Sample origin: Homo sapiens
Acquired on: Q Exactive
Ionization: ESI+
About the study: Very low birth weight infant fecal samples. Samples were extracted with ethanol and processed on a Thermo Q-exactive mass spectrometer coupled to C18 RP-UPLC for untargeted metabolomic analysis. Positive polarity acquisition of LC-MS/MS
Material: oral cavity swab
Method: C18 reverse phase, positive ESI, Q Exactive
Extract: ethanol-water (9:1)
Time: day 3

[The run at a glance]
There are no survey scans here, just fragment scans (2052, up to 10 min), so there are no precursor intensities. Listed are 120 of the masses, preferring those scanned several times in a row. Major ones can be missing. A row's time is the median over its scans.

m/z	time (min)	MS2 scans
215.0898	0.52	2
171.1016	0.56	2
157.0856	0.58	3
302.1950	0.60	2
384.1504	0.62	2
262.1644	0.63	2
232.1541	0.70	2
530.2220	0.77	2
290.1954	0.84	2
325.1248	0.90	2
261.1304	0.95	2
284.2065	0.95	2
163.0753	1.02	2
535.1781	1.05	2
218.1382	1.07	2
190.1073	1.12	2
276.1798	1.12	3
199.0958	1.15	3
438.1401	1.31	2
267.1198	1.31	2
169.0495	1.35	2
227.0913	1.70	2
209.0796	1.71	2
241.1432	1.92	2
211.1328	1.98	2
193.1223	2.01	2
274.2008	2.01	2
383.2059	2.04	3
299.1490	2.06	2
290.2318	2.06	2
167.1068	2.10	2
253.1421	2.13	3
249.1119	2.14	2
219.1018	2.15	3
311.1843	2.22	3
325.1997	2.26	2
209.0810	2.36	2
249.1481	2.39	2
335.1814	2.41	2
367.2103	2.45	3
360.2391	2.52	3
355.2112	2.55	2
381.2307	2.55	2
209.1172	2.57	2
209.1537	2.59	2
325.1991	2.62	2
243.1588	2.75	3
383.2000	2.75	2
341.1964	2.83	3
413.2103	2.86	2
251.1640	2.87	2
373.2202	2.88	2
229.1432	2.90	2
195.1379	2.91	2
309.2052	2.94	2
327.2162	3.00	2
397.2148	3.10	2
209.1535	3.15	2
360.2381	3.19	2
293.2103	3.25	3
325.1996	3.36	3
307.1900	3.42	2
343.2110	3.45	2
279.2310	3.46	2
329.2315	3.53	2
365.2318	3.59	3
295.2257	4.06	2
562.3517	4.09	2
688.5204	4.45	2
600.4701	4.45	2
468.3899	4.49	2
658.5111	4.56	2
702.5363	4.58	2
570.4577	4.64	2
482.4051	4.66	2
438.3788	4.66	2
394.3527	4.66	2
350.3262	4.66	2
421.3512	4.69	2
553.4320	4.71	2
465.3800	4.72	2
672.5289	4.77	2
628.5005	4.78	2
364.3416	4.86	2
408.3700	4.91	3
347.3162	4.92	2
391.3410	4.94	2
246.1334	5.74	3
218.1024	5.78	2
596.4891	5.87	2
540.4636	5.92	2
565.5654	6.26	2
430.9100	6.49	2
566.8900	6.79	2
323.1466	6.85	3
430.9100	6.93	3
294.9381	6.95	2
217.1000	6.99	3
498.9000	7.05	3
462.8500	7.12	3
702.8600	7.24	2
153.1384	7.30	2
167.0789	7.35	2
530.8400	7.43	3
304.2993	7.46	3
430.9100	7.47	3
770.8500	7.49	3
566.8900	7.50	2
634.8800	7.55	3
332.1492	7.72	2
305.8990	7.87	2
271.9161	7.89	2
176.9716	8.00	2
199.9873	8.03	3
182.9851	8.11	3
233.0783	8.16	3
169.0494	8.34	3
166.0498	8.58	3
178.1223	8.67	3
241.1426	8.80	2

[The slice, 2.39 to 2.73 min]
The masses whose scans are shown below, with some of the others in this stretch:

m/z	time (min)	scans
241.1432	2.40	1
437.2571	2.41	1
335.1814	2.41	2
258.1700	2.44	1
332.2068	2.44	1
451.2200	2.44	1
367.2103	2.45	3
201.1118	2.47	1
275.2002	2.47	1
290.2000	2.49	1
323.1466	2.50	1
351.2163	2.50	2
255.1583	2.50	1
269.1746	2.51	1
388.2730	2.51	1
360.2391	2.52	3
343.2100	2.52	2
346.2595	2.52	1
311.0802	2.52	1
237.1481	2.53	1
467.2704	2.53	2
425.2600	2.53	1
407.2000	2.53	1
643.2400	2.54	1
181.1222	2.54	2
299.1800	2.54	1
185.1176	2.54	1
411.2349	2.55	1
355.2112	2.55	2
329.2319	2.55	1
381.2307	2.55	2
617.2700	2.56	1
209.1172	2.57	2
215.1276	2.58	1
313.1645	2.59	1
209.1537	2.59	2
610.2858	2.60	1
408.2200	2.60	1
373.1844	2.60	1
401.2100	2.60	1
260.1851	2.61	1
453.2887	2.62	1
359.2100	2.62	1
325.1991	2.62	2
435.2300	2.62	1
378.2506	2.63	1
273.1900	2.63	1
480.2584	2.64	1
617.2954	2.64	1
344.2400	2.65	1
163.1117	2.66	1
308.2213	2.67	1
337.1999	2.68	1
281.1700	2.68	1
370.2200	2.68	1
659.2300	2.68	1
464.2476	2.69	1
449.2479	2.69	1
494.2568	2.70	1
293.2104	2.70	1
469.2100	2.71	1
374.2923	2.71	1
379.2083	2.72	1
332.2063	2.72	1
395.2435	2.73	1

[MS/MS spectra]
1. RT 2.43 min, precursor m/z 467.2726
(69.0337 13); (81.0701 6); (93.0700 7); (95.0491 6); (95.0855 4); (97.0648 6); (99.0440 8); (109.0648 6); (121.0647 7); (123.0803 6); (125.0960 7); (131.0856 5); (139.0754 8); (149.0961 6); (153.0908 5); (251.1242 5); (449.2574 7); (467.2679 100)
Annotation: Small ions: 131.0856 C10H11+, 95.0855 C7H11+, 93.0700 C7H9+, 81.0701 C6H9+.

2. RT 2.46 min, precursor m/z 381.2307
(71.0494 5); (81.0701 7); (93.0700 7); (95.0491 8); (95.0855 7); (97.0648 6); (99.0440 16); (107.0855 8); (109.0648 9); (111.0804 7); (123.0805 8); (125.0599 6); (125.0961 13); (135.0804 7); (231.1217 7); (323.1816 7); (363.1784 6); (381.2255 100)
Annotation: Best ion formula, uncertain: C21H33O6+.
Peaks: 71.0494 C4H7O+ | 81.0701 C6H9+ | 93.0700 C7H9+ | 95.0491 C6H7O+ | 95.0855 C7H11+ | 97.0648 C6H9O+ | 99.0440 C5H7O2+ | 107.0855 C8H11+ | 109.0648 C7H9O+ | 111.0804 C7H11O+ | 125.0599 C7H9O2+ | 231.1217 C11H19O5+ | 381.2255 precursor

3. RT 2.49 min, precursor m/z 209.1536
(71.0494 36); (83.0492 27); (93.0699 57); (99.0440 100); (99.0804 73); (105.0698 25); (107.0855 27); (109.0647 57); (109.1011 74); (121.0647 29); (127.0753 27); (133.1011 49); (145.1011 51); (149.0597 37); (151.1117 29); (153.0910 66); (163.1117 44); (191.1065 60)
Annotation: C13H21O2+; most likely C13H20O2 as [M+H]+. No structure assigned.
Peaks: 71.0494 C4H7O+ | 83.0492 C5H7O+ | 93.0699 C7H9+ | 99.0440 C5H7O2+ | 99.0804 C6H11O+ | 105.0698 C8H9+ | 107.0855 C8H11+ | 109.0647 C7H9O+ | 109.1011 C8H13+ | 121.0647 C8H9O+ (C5H12O lost) | 127.0753 C7H11O2+ (C6H10 lost) | 145.1011 C11H13+ | 151.1117 C10H15O+ (C3H6O lost) | 153.0910 C9H13O2+ (C4H8 lost) | 163.1117 C11H15O+ (C2H6O lost)

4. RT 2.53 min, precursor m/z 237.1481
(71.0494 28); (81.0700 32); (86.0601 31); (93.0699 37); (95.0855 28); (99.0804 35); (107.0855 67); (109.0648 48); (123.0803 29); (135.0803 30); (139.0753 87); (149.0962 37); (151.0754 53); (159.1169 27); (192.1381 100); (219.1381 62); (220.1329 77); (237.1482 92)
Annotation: C14H21O3+; most likely C14H20O3 as [M+H]+. No structure assigned.
Peaks: 71.0494 C4H7O+ | 81.0700 C6H9+ | 93.0699 C7H9+ | 95.0855 C7H11+ | 99.0804 C6H11O+ | 107.0855 C8H11+ | 109.0648 C7H9O+ | 139.0753 C8H11O2+ (C6H10O lost) | 151.0754 C9H11O2+ (C5H10O lost) | 159.1169 C12H15+ (C2H6O3 lost) | 219.1381 C14H19O2+ (H2O lost) | 237.1482 precursor

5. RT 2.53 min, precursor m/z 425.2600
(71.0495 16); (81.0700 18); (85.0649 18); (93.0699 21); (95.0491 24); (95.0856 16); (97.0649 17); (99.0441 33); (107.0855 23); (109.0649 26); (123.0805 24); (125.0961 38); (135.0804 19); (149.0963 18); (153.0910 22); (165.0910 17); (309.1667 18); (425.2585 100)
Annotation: Small ions: 107.0855 C8H11+, 95.0856 C7H11+, 93.0699 C7H9+, 81.0700 C6H9+.

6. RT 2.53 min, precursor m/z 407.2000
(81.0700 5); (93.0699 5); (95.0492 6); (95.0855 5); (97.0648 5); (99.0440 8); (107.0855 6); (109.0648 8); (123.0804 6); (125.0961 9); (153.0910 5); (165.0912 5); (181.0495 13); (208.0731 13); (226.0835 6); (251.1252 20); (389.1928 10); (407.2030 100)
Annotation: C20H32NaO7+; most likely C20H32O7 as [M+Na]+. No structure assigned.
Peaks: 81.0700 C6H9+ | 93.0699 C7H9+ | 95.0492 C6H7O+ | 95.0855 C7H11+ | 97.0648 C6H9O+ | 99.0440 C5H7O2+ | 107.0855 C8H11+ | 109.0648 C7H9O+ | 153.0910 C9H13O2+ | 165.0912 C10H13O2+ | 181.0495 C9H9O4+ | 251.1252 C12H20NaO4+ | 389.1928 C20H30NaO6+ (H2O lost) | 407.2030 precursor

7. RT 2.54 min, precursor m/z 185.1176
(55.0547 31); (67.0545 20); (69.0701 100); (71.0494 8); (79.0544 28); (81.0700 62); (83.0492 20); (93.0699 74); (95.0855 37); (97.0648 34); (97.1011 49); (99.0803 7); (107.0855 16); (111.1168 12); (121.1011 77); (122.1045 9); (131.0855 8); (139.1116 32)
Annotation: C10H17O3+; most likely C10H16O3 as [M+H]+. No structure assigned.
Candidates, with the chance of each: Sebacic acid, O=C(O)CCCCCCCCC(=O)O as [M+H-H2O]+: 0.18 | oxacycloundecane-2,11-dione, O=C1CCCCCCCCC(=O)O1 as [M+H]+: 0.03 | none of these: 0.79
Peaks: 55.0547 C4H7+ | 67.0545 C5H7+ | 69.0701 C5H9+ | 71.0494 C4H7O+ | 79.0544 C6H7+ | 81.0700 C6H9+ | 83.0492 C5H7O+ | 93.0699 C7H9+ (C3H8O3 lost) | 95.0855 C7H11+ (C3H6O3 lost) | 97.0648 C6H9O+ (C4H8O2 lost) | 97.1011 C7H13+ (C3H4O3 lost) | 99.0803 C6H11O+ (C4H6O2 lost) | 107.0855 C8H11+ (C2H6O3 lost) | 111.1168 C8H15+ (C2H2O3 lost) | 131.0855 C10H11+ (3 H2O lost) | 139.1116 C9H15O+ (CH2O2 lost)

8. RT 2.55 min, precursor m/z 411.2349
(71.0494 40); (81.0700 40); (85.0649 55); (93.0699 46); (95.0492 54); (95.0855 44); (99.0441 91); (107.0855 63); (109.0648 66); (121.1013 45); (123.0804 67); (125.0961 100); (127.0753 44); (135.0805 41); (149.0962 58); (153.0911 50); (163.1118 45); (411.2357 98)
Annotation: Best ion formula, uncertain: C22H35O7+. Another ion of the same compound would help confirm this.
Peaks: 71.0494 C4H7O+ | 81.0700 C6H9+ | 85.0649 C5H9O+ | 93.0699 C7H9+ | 95.0492 C6H7O+ | 95.0855 C7H11+ | 99.0441 C5H7O2+ | 107.0855 C8H11+ | 109.0648 C7H9O+ | 127.0753 C7H11O2+ | 153.0911 C9H13O2+ | 163.1118 C11H15O+ | 411.2357 precursor

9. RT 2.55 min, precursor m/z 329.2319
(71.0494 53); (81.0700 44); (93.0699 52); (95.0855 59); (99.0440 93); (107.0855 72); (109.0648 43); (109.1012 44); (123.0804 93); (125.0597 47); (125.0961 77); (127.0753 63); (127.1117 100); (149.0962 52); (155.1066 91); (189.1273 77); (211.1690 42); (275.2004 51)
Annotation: C18H33O5+; most likely C18H32O5 as [M+H]+. No structure assigned.
Peaks: 71.0494 C4H7O+ | 81.0700 C6H9+ | 93.0699 C7H9+ | 95.0855 C7H11+ | 99.0440 C5H7O2+ | 107.0855 C8H11+ | 109.0648 C7H9O+ | 109.1012 C8H13+ | 125.0597 C7H9O2+ | 127.0753 C7H11O2+ | 127.1117 C8H15O+ | 155.1066 C9H15O2+ | 211.1690 C13H23O2+ | 275.2004 C18H27O2+ (3 H2O lost)

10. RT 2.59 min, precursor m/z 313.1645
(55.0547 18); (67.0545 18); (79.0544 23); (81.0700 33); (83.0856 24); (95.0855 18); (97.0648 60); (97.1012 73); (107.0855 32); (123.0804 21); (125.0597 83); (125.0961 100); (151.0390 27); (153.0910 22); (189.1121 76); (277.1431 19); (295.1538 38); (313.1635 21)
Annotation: Best ion formula, uncertain: C16H25O6+.
Peaks: 55.0547 C4H7+ | 67.0545 C5H7+ | 79.0544 C6H7+ | 81.0700 C6H9+ | 83.0856 C6H11+ | 95.0855 C7H11+ | 97.0648 C6H9O+ | 97.1012 C7H13+ | 107.0855 C8H11+ | 125.0597 C7H9O2+ | 151.0390 C8H7O3+ | 153.0910 C9H13O2+ | 189.1121 C9H17O4+ | 277.1431 C16H21O4+ (2 H2O lost) | 295.1538 C16H23O5+ (H2O lost) | 313.1635 precursor

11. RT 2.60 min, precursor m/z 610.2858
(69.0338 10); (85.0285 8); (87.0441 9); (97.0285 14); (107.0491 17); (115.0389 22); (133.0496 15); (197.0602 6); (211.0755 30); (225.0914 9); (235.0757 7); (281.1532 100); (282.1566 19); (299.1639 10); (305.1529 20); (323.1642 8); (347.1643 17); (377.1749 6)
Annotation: Tentatively Aceroside III, OCC1(O)COC(OCC2OC(OC3CCCCc4ccc(O)c(c4)Oc4ccc(cc4)CC3)C(O)C(O)C2O)C1O or a related isomer (C30H40O12, [M+NH4]+).
Candidates for C30H40O12 [M+NH4]+, with the chance of each: Aceroside III, OCC1(O)COC(OCC2OC(OC3CCCCc4ccc(O)c(c4)Oc4ccc(cc4)CC3)C(O)C(O)C2O)C1O: 0.34 | OCC1(O)COC(OCC2OC(OC3CCCCc4ccc(O)c(c4)Oc4cccc(c4)CC3)C(O)C(O)C2O)C1O: 0.13 | none of these: 0.53
Peaks: 69.0338 C4H5O+ | 85.0285 C4H5O2+ | 87.0441 C4H7O2+ | 97.0285 C5H5O2+ | 107.0491 C7H7O+ | 115.0389 C5H7O3+ | 133.0496 C5H9O4+ | 197.0602 C13H9O2+ | 211.0755 C14H11O2+ | 225.0914 C15H13O2+ | 235.0757 C16H11O2+ | 281.1532 C19H21O2+ | 299.1639 C19H23O3+ | 305.1529 C21H21O2+ | 323.1642 C21H23O3+

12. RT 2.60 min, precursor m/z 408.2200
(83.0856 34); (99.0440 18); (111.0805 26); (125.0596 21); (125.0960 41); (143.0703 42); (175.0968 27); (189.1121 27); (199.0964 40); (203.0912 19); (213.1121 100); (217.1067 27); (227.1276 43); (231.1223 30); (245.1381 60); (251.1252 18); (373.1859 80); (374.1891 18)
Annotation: C18H34NO9+; most likely C18H30O9 as [M+NH4]+. No structure assigned.
Peaks: 83.0856 C6H11+ | 99.0440 C5H7O2+ | 111.0805 C7H11O+ | 125.0596 C7H9O2+ | 143.0703 C7H11O3+ | 175.0968 C8H15O4+ | 189.1121 C9H17O4+ | 199.0964 C10H15O4+ | 203.0912 C9H15O5+ | 213.1121 C11H17O4+ | 217.1067 C10H17O5+ | 227.1276 C12H19O4+ | 231.1223 C11H19O5+ | 245.1381 C12H21O5+ | 373.1859 C18H29O8+ (H2O + NH3 lost)

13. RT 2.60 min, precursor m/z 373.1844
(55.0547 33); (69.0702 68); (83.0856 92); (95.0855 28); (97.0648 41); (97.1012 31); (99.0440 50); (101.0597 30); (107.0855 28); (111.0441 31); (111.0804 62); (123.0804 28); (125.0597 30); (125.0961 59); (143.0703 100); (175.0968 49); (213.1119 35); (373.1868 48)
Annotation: Appears at about the same time as scan 12, and the two masses fit one molecule, C18H30O9, as [M+NH4]+ there and [M+H-H2O]+ here. Going by this scan only: Tentative formulas, best first: C18H29O8+, score 0.41. Small ions: 107.0855 C8H11+, 97.1012 C7H13+, 95.0855 C7H11+, 83.0856 C6H11+, 69.0702 C5H9+, 55.0547 C4H7+.

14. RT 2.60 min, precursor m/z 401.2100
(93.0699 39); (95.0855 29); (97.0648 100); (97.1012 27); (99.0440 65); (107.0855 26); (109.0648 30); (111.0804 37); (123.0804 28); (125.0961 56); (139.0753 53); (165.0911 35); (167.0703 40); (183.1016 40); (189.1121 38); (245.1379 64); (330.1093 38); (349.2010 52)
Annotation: Small ions: 107.0855 C8H11+, 97.1012 C7H13+, 95.0855 C7H11+, 93.0699 C7H9+.

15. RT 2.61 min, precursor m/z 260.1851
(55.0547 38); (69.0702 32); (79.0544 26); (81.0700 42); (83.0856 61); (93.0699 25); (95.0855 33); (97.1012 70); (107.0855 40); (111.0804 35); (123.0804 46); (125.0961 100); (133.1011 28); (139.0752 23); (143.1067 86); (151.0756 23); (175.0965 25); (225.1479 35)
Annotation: C13H26NO4+; most likely C13H22O4 as [M+NH4]+. No structure assigned.
Peaks: 55.0547 C4H7+ | 69.0702 C5H9+ | 79.0544 C6H7+ | 81.0700 C6H9+ | 83.0856 C6H11+ | 93.0699 C7H9+ | 95.0855 C7H11+ | 97.1012 C7H13+ | 107.0855 C8H11+ | 111.0804 C7H11O+ | 139.0752 C8H11O2+ | 143.1067 C8H15O2+ | 175.0965 C8H15O4+ (C5H11N lost) | 225.1479 C13H21O3+ (H2O + NH3 lost)

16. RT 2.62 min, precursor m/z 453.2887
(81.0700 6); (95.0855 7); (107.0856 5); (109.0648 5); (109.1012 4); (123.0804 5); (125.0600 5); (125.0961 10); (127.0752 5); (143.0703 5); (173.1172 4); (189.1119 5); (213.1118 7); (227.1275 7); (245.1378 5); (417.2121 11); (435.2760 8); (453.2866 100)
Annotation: Best ion formula, uncertain: C25H41O7+. A better scan would help confirm this.
Peaks: 81.0700 C6H9+ | 95.0855 C7H11+ | 107.0856 C8H11+ | 109.0648 C7H9O+ | 109.1012 C8H13+ | 125.0600 C7H9O2+ | 127.0752 C7H11O2+ | 143.0703 C7H11O3+ | 173.1172 C9H17O3+ | 189.1119 C9H17O4+ | 213.1118 C11H17O4+ | 227.1275 C12H19O4+ | 245.1378 C12H21O5+ | 435.2760 C25H39O6+ (H2O lost) | 453.2866 precursor

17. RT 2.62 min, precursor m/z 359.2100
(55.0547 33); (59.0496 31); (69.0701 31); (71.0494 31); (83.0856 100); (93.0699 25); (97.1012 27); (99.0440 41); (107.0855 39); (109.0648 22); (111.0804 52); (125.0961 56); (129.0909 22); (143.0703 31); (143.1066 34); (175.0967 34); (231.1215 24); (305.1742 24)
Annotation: C18H31O7+; most likely C18H30O7 as [M+H]+. No structure assigned.
Peaks: 55.0547 C4H7+ | 59.0496 C3H7O+ | 69.0701 C5H9+ | 71.0494 C4H7O+ | 83.0856 C6H11+ | 93.0699 C7H9+ | 97.1012 C7H13+ | 99.0440 C5H7O2+ | 107.0855 C8H11+ | 109.0648 C7H9O+ | 111.0804 C7H11O+ | 129.0909 C7H13O2+ | 143.0703 C7H11O3+ | 143.1066 C8H15O2+ | 175.0967 C8H15O4+ | 231.1215 C11H19O5+ | 305.1742 C18H25O4+ (3 H2O lost)

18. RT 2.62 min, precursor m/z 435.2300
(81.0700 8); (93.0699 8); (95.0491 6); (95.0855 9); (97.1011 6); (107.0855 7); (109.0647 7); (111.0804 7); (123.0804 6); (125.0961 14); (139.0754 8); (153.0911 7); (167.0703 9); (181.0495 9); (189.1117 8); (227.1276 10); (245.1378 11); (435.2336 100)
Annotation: Best ion formula, uncertain: C26H36KO3+. Another ion of the same compound would help confirm this.
Peaks: 81.0700 C6H9+ | 93.0699 C7H9+ | 95.0491 C6H7O+ | 95.0855 C7H11+ | 97.1011 C7H13+ | 107.0855 C8H11+ | 109.0647 C7H9O+ | 111.0804 C7H11O+ | 139.0754 C8H11O2+ | 153.0911 C9H13O2+ | 167.0703 C9H11O3+ | 435.2336 precursor

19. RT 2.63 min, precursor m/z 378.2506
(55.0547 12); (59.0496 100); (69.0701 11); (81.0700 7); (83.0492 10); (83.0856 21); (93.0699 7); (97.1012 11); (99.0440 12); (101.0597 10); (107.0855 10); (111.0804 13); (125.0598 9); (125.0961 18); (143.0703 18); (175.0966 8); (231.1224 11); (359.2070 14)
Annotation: C18H36NO7+; most likely C18H32O7 as [M+NH4]+. No structure assigned.
Peaks: 55.0547 C4H7+ | 59.0496 C3H7O+ | 69.0701 C5H9+ | 81.0700 C6H9+ | 83.0492 C5H7O+ | 83.0856 C6H11+ | 93.0699 C7H9+ | 97.1012 C7H13+ | 99.0440 C5H7O2+ | 101.0597 C5H9O2+ | 107.0855 C8H11+ | 111.0804 C7H11O+ | 125.0598 C7H9O2+ | 143.0703 C7H11O3+ | 175.0966 C8H15O4+ | 231.1224 C11H19O5+

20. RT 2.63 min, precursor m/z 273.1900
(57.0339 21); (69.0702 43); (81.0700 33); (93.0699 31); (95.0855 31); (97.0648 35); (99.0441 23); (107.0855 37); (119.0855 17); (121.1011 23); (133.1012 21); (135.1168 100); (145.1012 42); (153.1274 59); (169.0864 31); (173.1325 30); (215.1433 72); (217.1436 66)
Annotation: Small ions: 95.0855 C7H11+, 81.0700 C6H9+, 69.0702 C5H9+, 57.0339 C3H5O+.

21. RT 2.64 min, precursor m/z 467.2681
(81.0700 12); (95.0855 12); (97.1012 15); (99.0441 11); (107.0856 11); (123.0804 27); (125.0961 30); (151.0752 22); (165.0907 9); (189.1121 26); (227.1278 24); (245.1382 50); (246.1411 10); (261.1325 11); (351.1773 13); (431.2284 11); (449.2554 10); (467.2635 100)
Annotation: Neutral losses: H2O to 449.2554. Small ions: 107.0856 C8H11+, 97.1012 C7H13+, 95.0855 C7H11+, 81.0700 C6H9+.

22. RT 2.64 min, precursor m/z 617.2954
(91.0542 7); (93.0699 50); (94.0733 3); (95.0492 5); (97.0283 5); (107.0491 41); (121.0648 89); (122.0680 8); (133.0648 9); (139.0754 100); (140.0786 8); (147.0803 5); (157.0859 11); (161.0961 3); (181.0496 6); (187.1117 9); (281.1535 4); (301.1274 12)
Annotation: Best ion formula, uncertain: C33H45O11+.
Peaks: 91.0542 C7H7+ | 93.0699 C7H9+ | 95.0492 C6H7O+ | 97.0283 C5H5O2+ | 107.0491 C7H7O+ | 121.0648 C8H9O+ | 133.0648 C9H9O+ | 139.0754 C8H11O2+ | 147.0803 C10H11O+ | 157.0859 C8H13O3+ | 181.0496 C9H9O4+ | 187.1117 C13H15O+ | 281.1535 C19H21O2+ | 301.1274 C14H21O7+

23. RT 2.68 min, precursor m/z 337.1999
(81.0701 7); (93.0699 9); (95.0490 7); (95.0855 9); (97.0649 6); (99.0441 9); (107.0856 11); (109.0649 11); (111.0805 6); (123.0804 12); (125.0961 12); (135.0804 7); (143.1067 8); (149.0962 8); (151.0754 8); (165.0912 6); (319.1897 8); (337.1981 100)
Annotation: Best ion formula, uncertain: C19H29O5+. Another ion of the same compound would help confirm this.
Peaks: 81.0701 C6H9+ | 93.0699 C7H9+ | 95.0490 C6H7O+ | 95.0855 C7H11+ | 97.0649 C6H9O+ | 99.0441 C5H7O2+ | 107.0856 C8H11+ | 109.0649 C7H9O+ | 111.0805 C7H11O+ | 143.1067 C8H15O2+ | 151.0754 C9H11O2+ | 165.0912 C10H13O2+ | 319.1897 C19H27O4+ (H2O lost) | 337.1981 precursor

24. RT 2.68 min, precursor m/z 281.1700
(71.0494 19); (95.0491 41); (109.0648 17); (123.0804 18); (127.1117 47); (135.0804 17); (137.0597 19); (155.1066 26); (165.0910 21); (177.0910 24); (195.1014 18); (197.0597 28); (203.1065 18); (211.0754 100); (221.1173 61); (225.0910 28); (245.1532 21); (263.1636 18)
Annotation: Unassigned.

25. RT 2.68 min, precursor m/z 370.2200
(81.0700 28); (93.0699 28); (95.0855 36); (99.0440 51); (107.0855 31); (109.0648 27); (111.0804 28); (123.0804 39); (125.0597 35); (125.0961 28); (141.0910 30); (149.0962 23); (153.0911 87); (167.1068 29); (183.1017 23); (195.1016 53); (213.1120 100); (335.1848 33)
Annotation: Best ion formula, uncertain: C19H32NO6+. A better scan would help confirm this.
Peaks: 81.0700 C6H9+ | 93.0699 C7H9+ | 95.0855 C7H11+ | 99.0440 C5H7O2+ | 107.0855 C8H11+ | 109.0648 C7H9O+ | 111.0804 C7H11O+ | 125.0597 C7H9O2+ | 141.0910 C8H13O2+ | 153.0911 C9H13O2+ | 167.1068 C10H15O2+ | 183.1017 C10H15O3+ | 195.1016 C11H15O3+ | 213.1120 C11H17O4+ | 335.1848 C19H27O5+ (H2O + NH3 lost)

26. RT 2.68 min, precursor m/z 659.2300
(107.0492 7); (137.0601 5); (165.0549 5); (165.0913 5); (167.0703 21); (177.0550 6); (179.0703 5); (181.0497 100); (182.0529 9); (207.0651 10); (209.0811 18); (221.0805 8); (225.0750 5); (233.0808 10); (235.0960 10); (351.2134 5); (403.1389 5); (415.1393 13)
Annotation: C33H39O14+; most likely C33H38O14 as [M+H]+. No structure assigned.
Peaks: 107.0492 C7H7O+ | 137.0601 C8H9O2+ | 165.0549 C9H9O3+ | 165.0913 C10H13O2+ | 167.0703 C9H11O3+ | 177.0550 C10H9O3+ | 179.0703 C10H11O3+ | 181.0497 C9H9O4+ | 207.0651 C11H11O4+ | 209.0811 C11H13O4+ | 221.0805 C12H13O4+ | 225.0750 C11H13O5+ | 233.0808 C13H13O4+ | 235.0960 C13H15O4+ | 403.1389 C21H23O8+ | 415.1393 C22H23O8+

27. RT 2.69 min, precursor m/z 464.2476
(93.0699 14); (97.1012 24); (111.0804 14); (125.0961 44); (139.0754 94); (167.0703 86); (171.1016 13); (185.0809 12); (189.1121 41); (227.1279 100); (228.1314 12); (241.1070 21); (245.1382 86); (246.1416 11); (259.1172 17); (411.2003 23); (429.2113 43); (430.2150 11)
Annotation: Best ion formula, uncertain: C21H38NO10+.
Peaks: 93.0699 C7H9+ | 97.1012 C7H13+ | 111.0804 C7H11O+ | 139.0754 C8H11O2+ | 167.0703 C9H11O3+ | 171.1016 C9H15O3+ | 185.0809 C9H13O4+ | 189.1121 C9H17O4+ | 227.1279 C12H19O4+ | 241.1070 C12H17O5+ | 245.1382 C12H21O5+ | 259.1172 C12H19O6+ | 411.2003 C21H31O8+ (2 H2O + NH3 lost) | 429.2113 C21H33O9+ (H2O + NH3 lost)

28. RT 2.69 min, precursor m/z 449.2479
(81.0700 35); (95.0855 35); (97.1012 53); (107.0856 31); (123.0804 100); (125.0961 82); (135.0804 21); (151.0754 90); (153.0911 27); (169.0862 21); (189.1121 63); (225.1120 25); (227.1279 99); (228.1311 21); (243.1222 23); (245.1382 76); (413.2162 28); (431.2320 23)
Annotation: Tentative formulas, best first: C20H37N2O9+, score 0.17. Small ions: 107.0856 C8H11+, 97.1012 C7H13+, 95.0855 C7H11+, 81.0700 C6H9+.

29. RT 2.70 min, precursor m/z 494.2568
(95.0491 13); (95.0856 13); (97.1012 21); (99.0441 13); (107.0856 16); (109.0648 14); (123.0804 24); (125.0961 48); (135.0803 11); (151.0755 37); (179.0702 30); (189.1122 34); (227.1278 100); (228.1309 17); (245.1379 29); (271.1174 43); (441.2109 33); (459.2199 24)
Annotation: C22H40NO11+; most likely C22H36O11 as [M+NH4]+. No structure assigned.
Peaks: 95.0491 C6H7O+ | 95.0856 C7H11+ | 97.1012 C7H13+ | 99.0441 C5H7O2+ | 107.0856 C8H11+ | 109.0648 C7H9O+ | 151.0755 C9H11O2+ | 179.0702 C10H11O3+ | 189.1122 C9H17O4+ | 227.1278 C12H19O4+ | 245.1379 C12H21O5+ | 271.1174 C13H19O6+ | 441.2109 C22H33O9+ (2 H2O + NH3 lost) | 459.2199 C22H35O10+ (H2O + NH3 lost)

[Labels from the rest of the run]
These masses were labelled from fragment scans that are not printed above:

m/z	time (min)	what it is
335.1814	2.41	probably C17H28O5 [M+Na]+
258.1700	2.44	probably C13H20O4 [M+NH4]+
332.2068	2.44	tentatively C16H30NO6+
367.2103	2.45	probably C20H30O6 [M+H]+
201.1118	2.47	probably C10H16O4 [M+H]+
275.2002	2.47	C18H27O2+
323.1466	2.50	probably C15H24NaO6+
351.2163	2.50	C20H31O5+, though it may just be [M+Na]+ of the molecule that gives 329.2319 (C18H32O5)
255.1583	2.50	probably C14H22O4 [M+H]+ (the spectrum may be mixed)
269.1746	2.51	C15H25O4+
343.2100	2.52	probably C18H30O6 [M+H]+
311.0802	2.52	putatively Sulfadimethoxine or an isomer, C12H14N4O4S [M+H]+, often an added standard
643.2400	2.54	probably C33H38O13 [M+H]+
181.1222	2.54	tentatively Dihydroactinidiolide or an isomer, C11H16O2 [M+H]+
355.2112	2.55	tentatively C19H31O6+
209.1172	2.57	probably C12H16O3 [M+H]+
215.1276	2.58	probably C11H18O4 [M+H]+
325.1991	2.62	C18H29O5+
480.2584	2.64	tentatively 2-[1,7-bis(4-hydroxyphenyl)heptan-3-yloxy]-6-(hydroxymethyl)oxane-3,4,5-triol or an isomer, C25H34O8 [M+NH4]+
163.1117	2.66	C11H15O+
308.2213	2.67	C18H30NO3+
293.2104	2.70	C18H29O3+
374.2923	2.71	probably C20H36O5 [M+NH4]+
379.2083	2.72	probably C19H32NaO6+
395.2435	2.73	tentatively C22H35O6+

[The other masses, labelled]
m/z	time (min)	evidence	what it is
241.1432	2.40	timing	probably [M+H]+ of the molecule that gives 258.1700 (C13H20O4)
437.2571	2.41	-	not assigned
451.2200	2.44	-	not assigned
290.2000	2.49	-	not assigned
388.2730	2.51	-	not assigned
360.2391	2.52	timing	probably [M+NH4]+ of the molecule that gives 343.2100 (C18H30O6)
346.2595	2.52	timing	probably [M+NH4]+ of the molecule that gives 329.2319 (C18H32O5)
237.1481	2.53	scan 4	probably C14H20O3 [M+H]+
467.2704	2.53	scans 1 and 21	not assigned
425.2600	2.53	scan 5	not assigned
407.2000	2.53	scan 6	probably C20H32O7 [M+Na]+
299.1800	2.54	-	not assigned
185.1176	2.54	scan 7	probably C10H16O3 [M+H]+
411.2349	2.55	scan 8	tentatively C22H35O7+
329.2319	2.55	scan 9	probably C18H32O5 [M+H]+
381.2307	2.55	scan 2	tentatively C21H33O6+
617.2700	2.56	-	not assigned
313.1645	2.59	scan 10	tentatively C16H25O6+
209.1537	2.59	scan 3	probably C13H20O2 [M+H]+
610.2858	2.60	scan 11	tentatively Aceroside III or an isomer, C30H40O12 [M+NH4]+
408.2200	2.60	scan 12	probably C18H30O9 [M+NH4]+
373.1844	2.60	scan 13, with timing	probably [M+H-H2O]+ of the molecule that gives 408.2200 (C18H30O9)
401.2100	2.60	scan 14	not assigned
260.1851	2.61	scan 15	probably C13H22O4 [M+NH4]+
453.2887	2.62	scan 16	tentatively C25H41O7+
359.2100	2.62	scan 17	probably C18H30O7 [M+H]+
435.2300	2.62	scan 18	tentatively C26H36KO3+
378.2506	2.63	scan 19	probably C18H32O7 [M+NH4]+
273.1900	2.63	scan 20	not assigned
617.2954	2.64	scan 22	tentatively C33H45O11+
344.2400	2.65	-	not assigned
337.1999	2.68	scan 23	tentatively C19H29O5+
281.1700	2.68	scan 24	not assigned
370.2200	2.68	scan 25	tentatively C19H32NO6+
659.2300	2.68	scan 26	probably C33H38O14 [M+H]+
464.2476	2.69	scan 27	tentatively C21H38NO10+
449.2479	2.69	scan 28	not assigned
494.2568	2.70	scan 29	probably C22H36O11 [M+NH4]+
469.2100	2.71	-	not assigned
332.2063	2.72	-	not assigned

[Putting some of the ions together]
- At 2.44 min, 2 masses probably come from one molecule, C13H20O4: 258.1700 [M+NH4]+ and 241.1432 [M+H]+.
- At 2.52 min, 2 masses probably come from one molecule, C18H30O6: 343.2100 [M+H]+ and 360.2391 [M+NH4]+.
- At 2.55 min, 2 masses probably come from one molecule, C18H32O5: 329.2319 [M+H]+ and 346.2595 [M+NH4]+.
- At 2.60 min, 2 masses probably come from one molecule, C18H30O9: 408.2200 [M+NH4]+ and 373.1844 [M+H-H2O]+.